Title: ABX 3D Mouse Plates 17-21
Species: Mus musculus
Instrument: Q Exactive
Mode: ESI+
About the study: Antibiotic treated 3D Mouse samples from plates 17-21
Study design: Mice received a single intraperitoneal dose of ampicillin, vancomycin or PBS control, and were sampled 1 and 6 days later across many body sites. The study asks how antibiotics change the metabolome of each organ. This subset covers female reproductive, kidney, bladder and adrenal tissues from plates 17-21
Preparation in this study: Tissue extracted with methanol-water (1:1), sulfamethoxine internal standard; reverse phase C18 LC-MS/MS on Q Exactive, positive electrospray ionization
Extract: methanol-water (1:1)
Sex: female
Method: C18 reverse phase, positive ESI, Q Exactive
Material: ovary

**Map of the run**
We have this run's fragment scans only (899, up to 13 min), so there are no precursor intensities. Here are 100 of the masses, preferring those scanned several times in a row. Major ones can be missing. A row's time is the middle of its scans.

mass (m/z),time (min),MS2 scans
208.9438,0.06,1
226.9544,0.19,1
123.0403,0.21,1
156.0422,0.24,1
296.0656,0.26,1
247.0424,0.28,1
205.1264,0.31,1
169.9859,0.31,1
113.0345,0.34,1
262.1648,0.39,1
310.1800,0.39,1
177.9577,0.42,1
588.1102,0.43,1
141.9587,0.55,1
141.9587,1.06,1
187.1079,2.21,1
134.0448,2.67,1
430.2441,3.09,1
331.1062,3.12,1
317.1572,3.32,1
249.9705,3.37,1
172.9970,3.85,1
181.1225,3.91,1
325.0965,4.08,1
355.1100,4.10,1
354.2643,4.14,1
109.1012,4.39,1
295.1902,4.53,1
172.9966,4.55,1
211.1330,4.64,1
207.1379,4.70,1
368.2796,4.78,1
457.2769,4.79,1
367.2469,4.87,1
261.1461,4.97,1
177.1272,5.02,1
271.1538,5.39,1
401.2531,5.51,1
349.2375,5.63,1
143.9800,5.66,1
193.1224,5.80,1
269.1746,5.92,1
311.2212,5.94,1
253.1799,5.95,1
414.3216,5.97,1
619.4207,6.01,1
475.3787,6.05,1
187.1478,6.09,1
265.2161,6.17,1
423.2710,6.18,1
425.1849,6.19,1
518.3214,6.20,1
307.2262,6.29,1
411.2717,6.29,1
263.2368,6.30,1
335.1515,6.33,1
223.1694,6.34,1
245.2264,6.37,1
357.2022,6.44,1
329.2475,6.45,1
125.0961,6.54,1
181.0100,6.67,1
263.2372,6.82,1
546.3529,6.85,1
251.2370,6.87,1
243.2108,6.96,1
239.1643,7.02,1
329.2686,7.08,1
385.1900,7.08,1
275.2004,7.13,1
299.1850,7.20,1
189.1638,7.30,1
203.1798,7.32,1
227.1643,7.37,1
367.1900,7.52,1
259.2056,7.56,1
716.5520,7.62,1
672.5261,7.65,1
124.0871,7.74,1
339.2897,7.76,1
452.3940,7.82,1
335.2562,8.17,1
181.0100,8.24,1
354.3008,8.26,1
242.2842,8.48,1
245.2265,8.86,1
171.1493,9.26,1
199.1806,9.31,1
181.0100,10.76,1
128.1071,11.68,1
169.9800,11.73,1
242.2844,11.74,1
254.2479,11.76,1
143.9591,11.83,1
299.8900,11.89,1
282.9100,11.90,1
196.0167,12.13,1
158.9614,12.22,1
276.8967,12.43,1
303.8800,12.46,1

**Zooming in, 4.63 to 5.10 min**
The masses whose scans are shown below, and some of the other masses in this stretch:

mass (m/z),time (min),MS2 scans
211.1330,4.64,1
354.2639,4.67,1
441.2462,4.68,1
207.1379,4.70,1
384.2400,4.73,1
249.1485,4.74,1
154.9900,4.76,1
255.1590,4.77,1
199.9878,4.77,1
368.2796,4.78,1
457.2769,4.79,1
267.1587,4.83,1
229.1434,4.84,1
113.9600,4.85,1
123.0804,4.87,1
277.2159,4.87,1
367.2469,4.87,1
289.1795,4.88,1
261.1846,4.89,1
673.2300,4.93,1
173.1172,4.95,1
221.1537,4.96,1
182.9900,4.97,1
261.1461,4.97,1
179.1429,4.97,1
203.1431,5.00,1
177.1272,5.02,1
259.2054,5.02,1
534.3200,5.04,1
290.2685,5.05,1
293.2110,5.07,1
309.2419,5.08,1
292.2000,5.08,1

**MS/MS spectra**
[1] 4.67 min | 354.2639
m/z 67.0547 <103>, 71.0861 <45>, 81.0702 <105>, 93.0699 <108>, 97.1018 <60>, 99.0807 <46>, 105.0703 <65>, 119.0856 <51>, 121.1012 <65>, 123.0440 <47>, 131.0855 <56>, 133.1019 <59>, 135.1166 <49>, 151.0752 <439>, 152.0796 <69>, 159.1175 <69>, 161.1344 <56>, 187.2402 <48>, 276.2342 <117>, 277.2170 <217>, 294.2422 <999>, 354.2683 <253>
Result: Tentative composition C20H36NO4+.
Peak assignments:
  m/z 294.2422 C18H32NO2+ (C2H4O2 lost)
  m/z 277.2170 C18H29O2+ (C2H7NO2 lost)
  m/z 159.1175 C12H15+
  m/z 151.0752 C9H11O2+
  m/z 135.1166 C10H15+
  m/z 133.1019 C10H13+
  m/z 131.0855 C10H11+
  m/z 123.0440 C7H7O2+
  m/z 121.1012 C9H13+
  m/z 119.0856 C9H11+
  m/z 105.0703 C8H9+
  m/z 99.0807 C6H11O+
  m/z 97.1018 C7H13+
  m/z 93.0699 C7H9+
  m/z 81.0702 C6H9+
  m/z 71.0861 C5H11+
  m/z 67.0547 C5H7+

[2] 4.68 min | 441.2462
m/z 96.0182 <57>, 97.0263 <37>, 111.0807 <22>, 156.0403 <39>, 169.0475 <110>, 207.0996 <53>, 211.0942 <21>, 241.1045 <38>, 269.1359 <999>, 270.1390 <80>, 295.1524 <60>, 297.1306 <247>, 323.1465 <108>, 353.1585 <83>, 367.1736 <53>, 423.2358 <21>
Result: Likely formula C21H38O8 ([M+Na]+, ion C21H38NaO8+). A better scan would help confirm this.
Peak assignments:
  m/z 367.1736 C17H28NaO7+ (C4H10O lost)
  m/z 323.1465 C15H24NaO6+ (C6H14O2 lost)
  m/z 297.1306 C13H22NaO6+ (C8H16O2 lost)
  m/z 295.1524 C14H24NaO5+ (C7H14O3 lost)
  m/z 269.1359 C12H22NaO5+ (C9H16O3 lost)
  m/z 207.0996 C10H16NaO3+
  m/z 169.0475 C6H10NaO4+

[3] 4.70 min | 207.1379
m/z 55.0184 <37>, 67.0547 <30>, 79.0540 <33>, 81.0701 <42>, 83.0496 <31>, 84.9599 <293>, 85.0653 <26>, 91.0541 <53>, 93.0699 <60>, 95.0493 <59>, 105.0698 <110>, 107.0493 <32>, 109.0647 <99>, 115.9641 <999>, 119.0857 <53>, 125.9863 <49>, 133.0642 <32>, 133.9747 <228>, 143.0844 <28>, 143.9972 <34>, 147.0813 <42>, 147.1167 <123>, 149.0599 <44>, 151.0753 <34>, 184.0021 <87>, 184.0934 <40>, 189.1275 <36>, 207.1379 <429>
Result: Tentative composition C13H19O2+. Some main peaks are unassigned, so the spectrum may be mixed.

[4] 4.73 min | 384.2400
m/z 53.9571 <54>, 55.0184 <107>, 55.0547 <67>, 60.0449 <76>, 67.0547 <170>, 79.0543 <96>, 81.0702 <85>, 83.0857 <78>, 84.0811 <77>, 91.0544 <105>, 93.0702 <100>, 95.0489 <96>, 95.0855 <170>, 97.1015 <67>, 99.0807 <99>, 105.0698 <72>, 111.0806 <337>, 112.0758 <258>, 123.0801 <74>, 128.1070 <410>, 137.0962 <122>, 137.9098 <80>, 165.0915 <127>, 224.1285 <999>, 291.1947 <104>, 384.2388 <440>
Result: Tentative composition C20H34NO6+.
Peak assignments:
  m/z 384.2388 C20H34NO6+ (precursor)
  m/z 291.1947 C18H27O3+ (C2H7NO3 lost)
  m/z 224.1285 C12H18NO3+ (C8H16O3 lost)
  m/z 165.0915 C10H13O2+
  m/z 137.0962 C9H13O+
  m/z 128.1070 C7H14NO+
  m/z 123.0801 C8H11O+
  m/z 112.0758 C6H10NO+
  m/z 111.0806 C7H11O+
  m/z 105.0698 C8H9+
  m/z 99.0807 C6H11O+
  m/z 97.1015 C7H13+
  m/z 95.0855 C7H11+
  m/z 95.0489 C6H7O+
  m/z 93.0702 C7H9+
  m/z 91.0544 C7H7+
  m/z 84.0811 C5H10N+
  m/z 83.0857 C6H11+
  m/z 81.0702 C6H9+
  m/z 79.0543 C6H7+
  m/z 67.0547 C5H7+
  m/z 60.0449 C2H6NO+
  m/z 55.0547 C4H7+
  m/z 55.0184 C3H3O+

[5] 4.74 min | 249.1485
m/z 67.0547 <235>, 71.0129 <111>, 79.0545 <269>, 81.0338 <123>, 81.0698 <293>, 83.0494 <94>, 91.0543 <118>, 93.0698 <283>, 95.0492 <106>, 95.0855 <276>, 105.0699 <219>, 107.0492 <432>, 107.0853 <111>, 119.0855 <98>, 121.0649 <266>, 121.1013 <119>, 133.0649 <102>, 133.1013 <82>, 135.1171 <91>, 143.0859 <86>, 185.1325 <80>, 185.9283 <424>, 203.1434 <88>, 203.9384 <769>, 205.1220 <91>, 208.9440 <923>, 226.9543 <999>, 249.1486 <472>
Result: Tentative composition C15H21O3+. This ion alone may not settle the call.

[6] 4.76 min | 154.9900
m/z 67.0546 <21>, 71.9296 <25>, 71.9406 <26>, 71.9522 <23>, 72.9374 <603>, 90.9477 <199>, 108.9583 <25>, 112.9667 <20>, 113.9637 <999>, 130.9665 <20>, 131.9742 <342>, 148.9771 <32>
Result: Likely inorganic or metal-containing ion.

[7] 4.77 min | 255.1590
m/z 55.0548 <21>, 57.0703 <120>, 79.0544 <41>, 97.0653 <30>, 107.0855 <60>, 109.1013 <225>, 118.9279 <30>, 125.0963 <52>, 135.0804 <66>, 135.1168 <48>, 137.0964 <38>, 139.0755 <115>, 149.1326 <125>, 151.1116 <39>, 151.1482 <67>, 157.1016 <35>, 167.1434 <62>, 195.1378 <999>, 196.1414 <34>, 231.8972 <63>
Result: Likely formula C14H22O4 ([M+H]+, ion C14H23O4+).
Peak assignments:
  m/z 195.1378 C12H19O2+ (C2H4O2 lost)
  m/z 167.1434 C11H19O+ (C3H4O3 lost)
  m/z 151.1482 C11H19+ (C3H4O4 lost)
  m/z 149.1326 C11H17+ (C3H6O4 lost)
  m/z 139.0755 C8H11O2+ (C6H12O2 lost)
  m/z 135.1168 C10H15+ (C4H8O4 lost)
  m/z 135.0804 C9H11O+ (C5H12O3 lost)
  m/z 125.0963 C8H13O+ (C6H10O3 lost)
  m/z 109.1013 C8H13+ (C6H10O4 lost)
  m/z 107.0855 C8H11+ (C6H12O4 lost)
  m/z 79.0544 C6H7+ (C8H16O4 lost)
  m/z 57.0703 C4H9+ (C10H14O4 lost)

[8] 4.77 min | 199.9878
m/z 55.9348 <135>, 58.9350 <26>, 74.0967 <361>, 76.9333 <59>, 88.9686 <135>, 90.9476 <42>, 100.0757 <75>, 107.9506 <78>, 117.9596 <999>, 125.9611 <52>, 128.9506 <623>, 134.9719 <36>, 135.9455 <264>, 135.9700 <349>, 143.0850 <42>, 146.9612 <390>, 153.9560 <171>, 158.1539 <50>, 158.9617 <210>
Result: Likely inorganic or metal-containing ion.

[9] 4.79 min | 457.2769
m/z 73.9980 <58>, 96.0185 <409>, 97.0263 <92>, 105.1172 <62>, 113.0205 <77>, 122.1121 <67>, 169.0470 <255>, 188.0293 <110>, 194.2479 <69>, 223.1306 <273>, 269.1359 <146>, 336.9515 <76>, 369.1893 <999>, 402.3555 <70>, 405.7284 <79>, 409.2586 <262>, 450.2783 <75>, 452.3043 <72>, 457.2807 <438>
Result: Candidate ion formulas, none certain: C22H42NaO8+ 0.40.

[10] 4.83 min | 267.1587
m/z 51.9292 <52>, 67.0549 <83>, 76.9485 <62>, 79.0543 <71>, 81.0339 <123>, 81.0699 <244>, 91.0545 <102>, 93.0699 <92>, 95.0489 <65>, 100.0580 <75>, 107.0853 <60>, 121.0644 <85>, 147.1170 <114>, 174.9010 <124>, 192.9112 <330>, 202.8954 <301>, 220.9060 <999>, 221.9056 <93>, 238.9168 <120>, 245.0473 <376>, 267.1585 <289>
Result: Tentative composition C15H23O4+. This ion alone may not settle the call. Some main peaks are unassigned, so the spectrum may be mixed.

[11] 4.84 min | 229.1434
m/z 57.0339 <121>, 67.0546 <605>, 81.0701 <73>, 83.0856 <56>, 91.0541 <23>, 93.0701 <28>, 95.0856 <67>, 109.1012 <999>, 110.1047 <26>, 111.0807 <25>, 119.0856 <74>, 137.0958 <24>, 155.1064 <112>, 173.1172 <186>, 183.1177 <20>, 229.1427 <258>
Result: Likely formula C12H20O4 ([M+H]+, ion C12H21O4+).
Peak assignments:
  m/z 229.1427 C12H21O4+ (precursor)
  m/z 173.1172 C9H17O3+ (C3H4O lost)
  m/z 155.1064 C9H15O2+ (C3H6O2 lost)
  m/z 119.0856 C9H11+
  m/z 109.1012 C8H13+ (C4H8O4 lost)
  m/z 95.0856 C7H11+ (C5H10O4 lost)
  m/z 83.0856 C6H11+ (C6H10O4 lost)
  m/z 81.0701 C6H9+ (C6H12O4 lost)
  m/z 67.0546 C5H7+ (C7H14O4 lost)
  m/z 57.0339 C3H5O+ (C9H16O3 lost)

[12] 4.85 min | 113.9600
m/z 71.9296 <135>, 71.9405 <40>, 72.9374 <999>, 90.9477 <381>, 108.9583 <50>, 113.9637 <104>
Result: Likely inorganic or metal-containing ion.

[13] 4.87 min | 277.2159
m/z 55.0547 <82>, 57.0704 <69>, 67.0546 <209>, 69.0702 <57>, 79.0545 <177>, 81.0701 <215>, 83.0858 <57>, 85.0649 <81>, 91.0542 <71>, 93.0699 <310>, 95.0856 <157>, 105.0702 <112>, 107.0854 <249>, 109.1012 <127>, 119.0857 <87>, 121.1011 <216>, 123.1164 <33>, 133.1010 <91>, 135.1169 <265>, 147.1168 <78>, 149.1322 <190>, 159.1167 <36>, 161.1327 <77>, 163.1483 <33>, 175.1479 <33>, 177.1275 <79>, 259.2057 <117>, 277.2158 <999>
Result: Composition C18H29O2+; not identified further.
Peak assignments:
  m/z 277.2158 C18H29O2+ (precursor)
  m/z 259.2057 C18H27O+ (H2O lost)
  m/z 177.1275 C12H17O+ (C6H12O lost)
  m/z 175.1479 C13H19+ (C5H10O2 lost)
  m/z 163.1483 C12H19+ (C6H10O2 lost)
  m/z 161.1327 C12H17+ (C6H12O2 lost)
  m/z 159.1167 C12H15+ (C6H14O2 lost)
  m/z 149.1322 C11H17+ (C7H12O2 lost)
  m/z 147.1168 C11H15+ (C7H14O2 lost)
  m/z 135.1169 C10H15+ (C8H14O2 lost)
  m/z 133.1010 C10H13+ (C8H16O2 lost)
  m/z 123.1164 C9H15+ (C9H14O2 lost)
  m/z 121.1011 C9H13+ (C9H16O2 lost)
  m/z 119.0857 C9H11+ (C9H18O2 lost)
  m/z 109.1012 C8H13+ (C10H16O2 lost)
  m/z 107.0854 C8H11+ (C10H18O2 lost)
  m/z 105.0702 C8H9+ (C10H20O2 lost)
  m/z 95.0856 C7H11+ (C11H18O2 lost)
  m/z 93.0699 C7H9+ (C11H20O2 lost)
  m/z 91.0542 C7H7+ (C11H22O2 lost)
  m/z 85.0649 C5H9O+ (C13H20O lost)
  m/z 83.0858 C6H11+ (C12H18O2 lost)
  m/z 81.0701 C6H9+ (C12H20O2 lost)
  m/z 79.0545 C6H7+ (C12H22O2 lost)
  m/z 69.0702 C5H9+
  m/z 67.0546 C5H7+
  m/z 57.0704 C4H9+
  m/z 55.0547 C4H7+

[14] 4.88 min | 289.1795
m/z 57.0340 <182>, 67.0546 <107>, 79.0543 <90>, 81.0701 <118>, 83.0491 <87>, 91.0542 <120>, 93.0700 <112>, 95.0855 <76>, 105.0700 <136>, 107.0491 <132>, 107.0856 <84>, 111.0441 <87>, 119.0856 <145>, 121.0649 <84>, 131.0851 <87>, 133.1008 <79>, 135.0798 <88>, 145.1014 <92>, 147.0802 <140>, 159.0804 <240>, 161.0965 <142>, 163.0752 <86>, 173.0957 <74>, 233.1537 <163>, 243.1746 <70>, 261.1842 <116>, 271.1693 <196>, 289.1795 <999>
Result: Composition C18H25O3+; not identified further.
Peak assignments:
  m/z 289.1795 C18H25O3+ (precursor)
  m/z 271.1693 C18H23O2+ (H2O lost)
  m/z 261.1842 C17H25O2+ (CO lost)
  m/z 243.1746 C17H23O+ (CH2O2 lost)
  m/z 233.1537 C15H21O2+ (C3H4O lost)
  m/z 173.0957 C12H13O+ (C6H12O2 lost)
  m/z 163.0752 C10H11O2+ (C8H14O lost)
  m/z 161.0965 C11H13O+ (C7H12O2 lost)
  m/z 159.0804 C11H11O+ (C7H14O2 lost)
  m/z 147.0802 C10H11O+ (C8H14O2 lost)
  m/z 145.1014 C11H13+ (C7H12O3 lost)
  m/z 135.0798 C9H11O+ (C9H14O2 lost)
  m/z 133.1008 C10H13+ (C8H12O3 lost)
  m/z 131.0851 C10H11+ (C8H14O3 lost)
  m/z 121.0649 C8H9O+ (C10H16O2 lost)
  m/z 119.0856 C9H11+ (C9H14O3 lost)
  m/z 111.0441 C6H7O2+ (C12H18O lost)
  m/z 107.0856 C8H11+ (C10H14O3 lost)
  m/z 107.0491 C7H7O+ (C11H18O2 lost)
  m/z 105.0700 C8H9+ (C10H16O3 lost)
  m/z 95.0855 C7H11+ (C11H14O3 lost)
  m/z 93.0700 C7H9+ (C11H16O3 lost)
  m/z 91.0542 C7H7+ (C11H18O3 lost)
  m/z 83.0491 C5H7O+
  m/z 81.0701 C6H9+
  m/z 79.0543 C6H7+
  m/z 67.0546 C5H7+
  m/z 57.0340 C3H5O+

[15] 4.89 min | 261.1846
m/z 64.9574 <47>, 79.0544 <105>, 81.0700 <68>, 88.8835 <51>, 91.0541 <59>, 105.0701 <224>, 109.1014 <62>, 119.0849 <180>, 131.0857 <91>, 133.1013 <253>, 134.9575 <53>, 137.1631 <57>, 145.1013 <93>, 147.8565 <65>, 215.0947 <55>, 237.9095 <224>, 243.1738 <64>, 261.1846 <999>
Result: Composition C17H25O2+; not identified further.
Peak assignments:
  m/z 261.1846 C17H25O2+ (precursor)
  m/z 243.1738 C17H23O+ (H2O lost)
  m/z 145.1013 C11H13+ (C6H12O2 lost)
  m/z 133.1013 C10H13+ (C7H12O2 lost)
  m/z 131.0857 C10H11+ (C7H14O2 lost)
  m/z 119.0849 C9H11+ (C8H14O2 lost)
  m/z 109.1014 C8H13+ (C9H12O2 lost)
  m/z 105.0701 C8H9+ (C9H16O2 lost)
  m/z 91.0541 C7H7+ (C10H18O2 lost)
  m/z 81.0700 C6H9+ (C11H16O2 lost)
  m/z 79.0544 C6H7+ (C11H18O2 lost)

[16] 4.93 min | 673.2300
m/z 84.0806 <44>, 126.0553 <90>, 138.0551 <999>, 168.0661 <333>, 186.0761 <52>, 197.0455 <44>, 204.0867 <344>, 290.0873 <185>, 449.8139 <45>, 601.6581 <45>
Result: Composition C25H41N2O19+; not identified further.
Peak assignments:
  m/z 290.0873 C11H16NO8+
  m/z 204.0867 C8H14NO5+
  m/z 186.0761 C8H12NO4+
  m/z 168.0661 C8H10NO3+
  m/z 138.0551 C7H8NO2+
  m/z 126.0553 C6H8NO2+
  m/z 84.0806 C5H10N+
Structure candidates for C25H42N2O20 [M+H-H2O]+, most likely first:
  beta-Neup5Gc-(2->6)-Galp-(1->4)-GlcpNAc, CC(=O)NC1C(O)OC(CO)C(OC2OC(COC3(C(=O)O)CC(O)C(NC(=O)CO)C(C(O)C(O)CO)O3)C(O)C(O)C2O)C1O 0.09
  alpha-Neup5Gc-(2->3)-Galp-(1->4)-GlcNAcp, CC(=O)NC1C(O)OC(CO)C(OC2OC(CO)C(O)C(OC3(C(=O)O)CC(O)C(NC(=O)CO)C(C(O)C(O)CO)O3)C2O)C1O 0.04
  none of these 0.87

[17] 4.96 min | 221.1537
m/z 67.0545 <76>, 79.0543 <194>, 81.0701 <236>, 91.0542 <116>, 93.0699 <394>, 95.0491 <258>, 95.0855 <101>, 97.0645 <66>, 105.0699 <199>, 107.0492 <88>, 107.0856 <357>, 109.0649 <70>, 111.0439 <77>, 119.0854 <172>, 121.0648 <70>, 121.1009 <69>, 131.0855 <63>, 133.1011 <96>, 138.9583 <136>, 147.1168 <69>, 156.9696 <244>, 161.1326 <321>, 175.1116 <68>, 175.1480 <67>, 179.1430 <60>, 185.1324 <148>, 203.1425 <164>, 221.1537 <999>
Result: Composition C14H21O2+; not identified further.
Peak assignments:
  m/z 221.1537 C14H21O2+ (precursor)
  m/z 203.1425 C14H19O+ (H2O lost)
  m/z 185.1324 C14H17+ (2 H2O lost)
  m/z 179.1430 C12H19O+ (C2H2O lost)
  m/z 175.1480 C13H19+ (CH2O2 lost)
  m/z 175.1116 C12H15O+ (C2H6O lost)
  m/z 161.1326 C12H17+ (C2H4O2 lost)
  m/z 147.1168 C11H15+ (C3H6O2 lost)
  m/z 133.1011 C10H13+ (C4H8O2 lost)
  m/z 131.0855 C10H11+ (C4H10O2 lost)
  m/z 121.1009 C9H13+ (C5H8O2 lost)
  m/z 121.0648 C8H9O+ (C6H12O lost)
  m/z 119.0854 C9H11+ (C5H10O2 lost)
  m/z 111.0439 C6H7O2+ (C8H14 lost)
  m/z 109.0649 C7H9O+ (C7H12O lost)
  m/z 107.0856 C8H11+ (C6H10O2 lost)
  m/z 107.0492 C7H7O+ (C7H14O lost)
  m/z 105.0699 C8H9+ (C6H12O2 lost)
  m/z 97.0645 C6H9O+ (C8H12O lost)
  m/z 95.0855 C7H11+ (C7H10O2 lost)
  m/z 95.0491 C6H7O+ (C8H14O lost)
  m/z 93.0699 C7H9+ (C7H12O2 lost)
  m/z 91.0542 C7H7+ (C7H14O2 lost)
  m/z 81.0701 C6H9+ (C8H12O2 lost)
  m/z 79.0543 C6H7+ (C8H14O2 lost)
  m/z 67.0545 C5H7+ (C9H14O2 lost)

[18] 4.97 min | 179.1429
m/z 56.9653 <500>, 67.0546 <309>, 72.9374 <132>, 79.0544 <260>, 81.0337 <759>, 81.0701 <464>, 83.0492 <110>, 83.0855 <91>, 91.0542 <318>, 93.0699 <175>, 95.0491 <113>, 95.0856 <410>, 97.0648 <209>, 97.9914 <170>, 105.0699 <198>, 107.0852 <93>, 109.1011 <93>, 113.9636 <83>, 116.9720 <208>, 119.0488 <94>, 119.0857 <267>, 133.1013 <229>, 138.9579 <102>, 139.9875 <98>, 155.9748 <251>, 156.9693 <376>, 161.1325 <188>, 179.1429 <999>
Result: Composition C12H19O+; not identified further.
Peak assignments:
  m/z 179.1429 C12H19O+ (precursor)
  m/z 161.1325 C12H17+ (H2O lost)
  m/z 133.1013 C10H13+ (C2H6O lost)
  m/z 119.0857 C9H11+ (C3H8O lost)
  m/z 109.1011 C8H13+ (C4H6O lost)
  m/z 107.0852 C8H11+ (C4H8O lost)
  m/z 105.0699 C8H9+ (C4H10O lost)
  m/z 97.0648 C6H9O+ (C6H10 lost)
  m/z 95.0856 C7H11+ (C5H8O lost)
  m/z 95.0491 C6H7O+ (C6H12 lost)
  m/z 93.0699 C7H9+ (C5H10O lost)
  m/z 91.0542 C7H7+ (C5H12O lost)
  m/z 83.0855 C6H11+ (C6H8O lost)
  m/z 83.0492 C5H7O+ (C7H12 lost)
  m/z 81.0701 C6H9+ (C6H10O lost)
  m/z 81.0337 C5H5O+ (C7H14 lost)
  m/z 79.0544 C6H7+ (C6H12O lost)
  m/z 67.0546 C5H7+ (C7H12O lost)

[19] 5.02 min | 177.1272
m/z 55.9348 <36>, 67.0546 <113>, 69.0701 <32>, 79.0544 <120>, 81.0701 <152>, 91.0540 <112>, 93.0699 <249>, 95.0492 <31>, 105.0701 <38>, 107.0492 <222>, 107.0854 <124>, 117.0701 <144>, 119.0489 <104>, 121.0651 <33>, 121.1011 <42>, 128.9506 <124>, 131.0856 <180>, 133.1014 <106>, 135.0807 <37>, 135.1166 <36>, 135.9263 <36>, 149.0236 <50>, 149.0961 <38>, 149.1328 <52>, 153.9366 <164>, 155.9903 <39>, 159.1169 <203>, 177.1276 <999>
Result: Composition C12H17O+; not identified further.
Peak assignments:
  m/z 177.1276 C12H17O+ (precursor)
  m/z 159.1169 C12H15+ (H2O lost)
  m/z 149.1328 C11H17+ (CO lost)
  m/z 149.0961 C10H13O+ (C2H4 lost)
  m/z 135.1166 C10H15+ (C2H2O lost)
  m/z 135.0807 C9H11O+ (C3H6 lost)
  m/z 133.1014 C10H13+ (C2H4O lost)
  m/z 131.0856 C10H11+ (C2H6O lost)
  m/z 121.1011 C9H13+ (C3H4O lost)
  m/z 121.0651 C8H9O+ (C4H8 lost)
  m/z 119.0489 C8H7O+ (C4H10 lost)
  m/z 117.0701 C9H9+ (C3H8O lost)
  m/z 107.0854 C8H11+ (C4H6O lost)
  m/z 107.0492 C7H7O+ (C5H10 lost)
  m/z 105.0701 C8H9+ (C4H8O lost)
  m/z 95.0492 C6H7O+ (C6H10 lost)
  m/z 93.0699 C7H9+ (C5H8O lost)
  m/z 91.0540 C7H7+ (C5H10O lost)
  m/z 81.0701 C6H9+ (C6H8O lost)
  m/z 79.0544 C6H7+ (C6H10O lost)
  m/z 69.0701 C5H9+ (C7H8O lost)
  m/z 67.0546 C5H7+ (C7H10O lost)

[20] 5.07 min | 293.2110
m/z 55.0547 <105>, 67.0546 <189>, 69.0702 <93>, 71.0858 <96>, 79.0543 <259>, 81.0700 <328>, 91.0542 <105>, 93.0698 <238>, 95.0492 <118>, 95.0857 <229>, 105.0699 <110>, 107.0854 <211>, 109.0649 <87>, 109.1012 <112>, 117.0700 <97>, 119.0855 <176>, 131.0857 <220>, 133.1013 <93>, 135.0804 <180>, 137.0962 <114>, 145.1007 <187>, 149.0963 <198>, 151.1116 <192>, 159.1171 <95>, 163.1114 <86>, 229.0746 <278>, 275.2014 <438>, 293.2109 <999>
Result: Composition C18H29O3+; not identified further.
Peak assignments:
  m/z 293.2109 C18H29O3+ (precursor)
  m/z 275.2014 C18H27O2+ (H2O lost)
  m/z 163.1114 C11H15O+ (C7H14O2 lost)
  m/z 159.1171 C12H15+ (C6H14O3 lost)
  m/z 151.1116 C10H15O+ (C8H14O2 lost)
  m/z 149.0963 C10H13O+ (C8H16O2 lost)
  m/z 145.1007 C11H13+ (C7H16O3 lost)
  m/z 137.0962 C9H13O+ (C9H16O2 lost)
  m/z 135.0804 C9H11O+ (C9H18O2 lost)
  m/z 133.1013 C10H13+ (C8H16O3 lost)
  m/z 131.0857 C10H11+ (C8H18O3 lost)
  m/z 119.0855 C9H11+ (C9H18O3 lost)
  m/z 117.0700 C9H9+ (C9H20O3 lost)
  m/z 109.1012 C8H13+ (C10H16O3 lost)
  m/z 109.0649 C7H9O+ (C11H20O2 lost)
  m/z 107.0854 C8H11+ (C10H18O3 lost)
  m/z 105.0699 C8H9+ (C10H20O3 lost)
  m/z 95.0857 C7H11+ (C11H18O3 lost)
  m/z 95.0492 C6H7O+ (C12H22O2 lost)
  m/z 93.0698 C7H9+
  m/z 91.0542 C7H7+
  m/z 81.0700 C6H9+
  m/z 79.0543 C6H7+
  m/z 71.0858 C5H11+
  m/z 69.0702 C5H9+
  m/z 67.0546 C5H7+
  m/z 55.0547 C4H7+

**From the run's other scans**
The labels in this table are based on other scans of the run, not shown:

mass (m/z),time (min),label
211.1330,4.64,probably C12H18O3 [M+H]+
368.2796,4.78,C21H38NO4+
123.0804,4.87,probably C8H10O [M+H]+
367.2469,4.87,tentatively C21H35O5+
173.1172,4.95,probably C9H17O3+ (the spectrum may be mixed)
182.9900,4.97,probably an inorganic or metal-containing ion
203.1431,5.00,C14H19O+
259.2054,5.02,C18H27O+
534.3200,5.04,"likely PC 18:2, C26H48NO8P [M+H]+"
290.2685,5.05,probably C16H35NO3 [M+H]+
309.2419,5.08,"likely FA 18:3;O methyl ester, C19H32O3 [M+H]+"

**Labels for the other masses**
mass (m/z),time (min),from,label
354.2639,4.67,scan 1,tentatively C20H36NO4+
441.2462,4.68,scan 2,probably C21H38O8 [M+Na]+
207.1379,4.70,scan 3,tentatively C13H19O2+ (the spectrum may be mixed)
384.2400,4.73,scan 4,tentatively C20H34NO6+
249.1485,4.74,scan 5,tentatively C15H21O3+
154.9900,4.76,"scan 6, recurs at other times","probably an inorganic or metal-containing ion (perhaps background, or a peak's tail)"
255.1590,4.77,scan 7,probably C14H22O4 [M+H]+
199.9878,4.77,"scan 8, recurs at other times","probably an inorganic or metal-containing ion (perhaps background, or a peak's tail)"
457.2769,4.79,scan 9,unlabelled
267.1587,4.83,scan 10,tentatively C15H23O4+ (the spectrum may be mixed)
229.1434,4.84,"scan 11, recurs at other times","probably C12H20O4 [M+H]+ (perhaps background, or a peak's tail)"
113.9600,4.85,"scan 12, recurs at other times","probably an inorganic or metal-containing ion (perhaps background, or a peak's tail)"
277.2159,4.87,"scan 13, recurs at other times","C18H29O2+ (perhaps background, or a peak's tail)"
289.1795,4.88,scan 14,C18H25O3+
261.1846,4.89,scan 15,C17H25O2+
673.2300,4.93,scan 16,C25H41N2O19+
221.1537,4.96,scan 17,C14H21O2+
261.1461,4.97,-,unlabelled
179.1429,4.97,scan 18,C12H19O+
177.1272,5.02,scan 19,C12H17O+
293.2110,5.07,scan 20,C18H29O3+
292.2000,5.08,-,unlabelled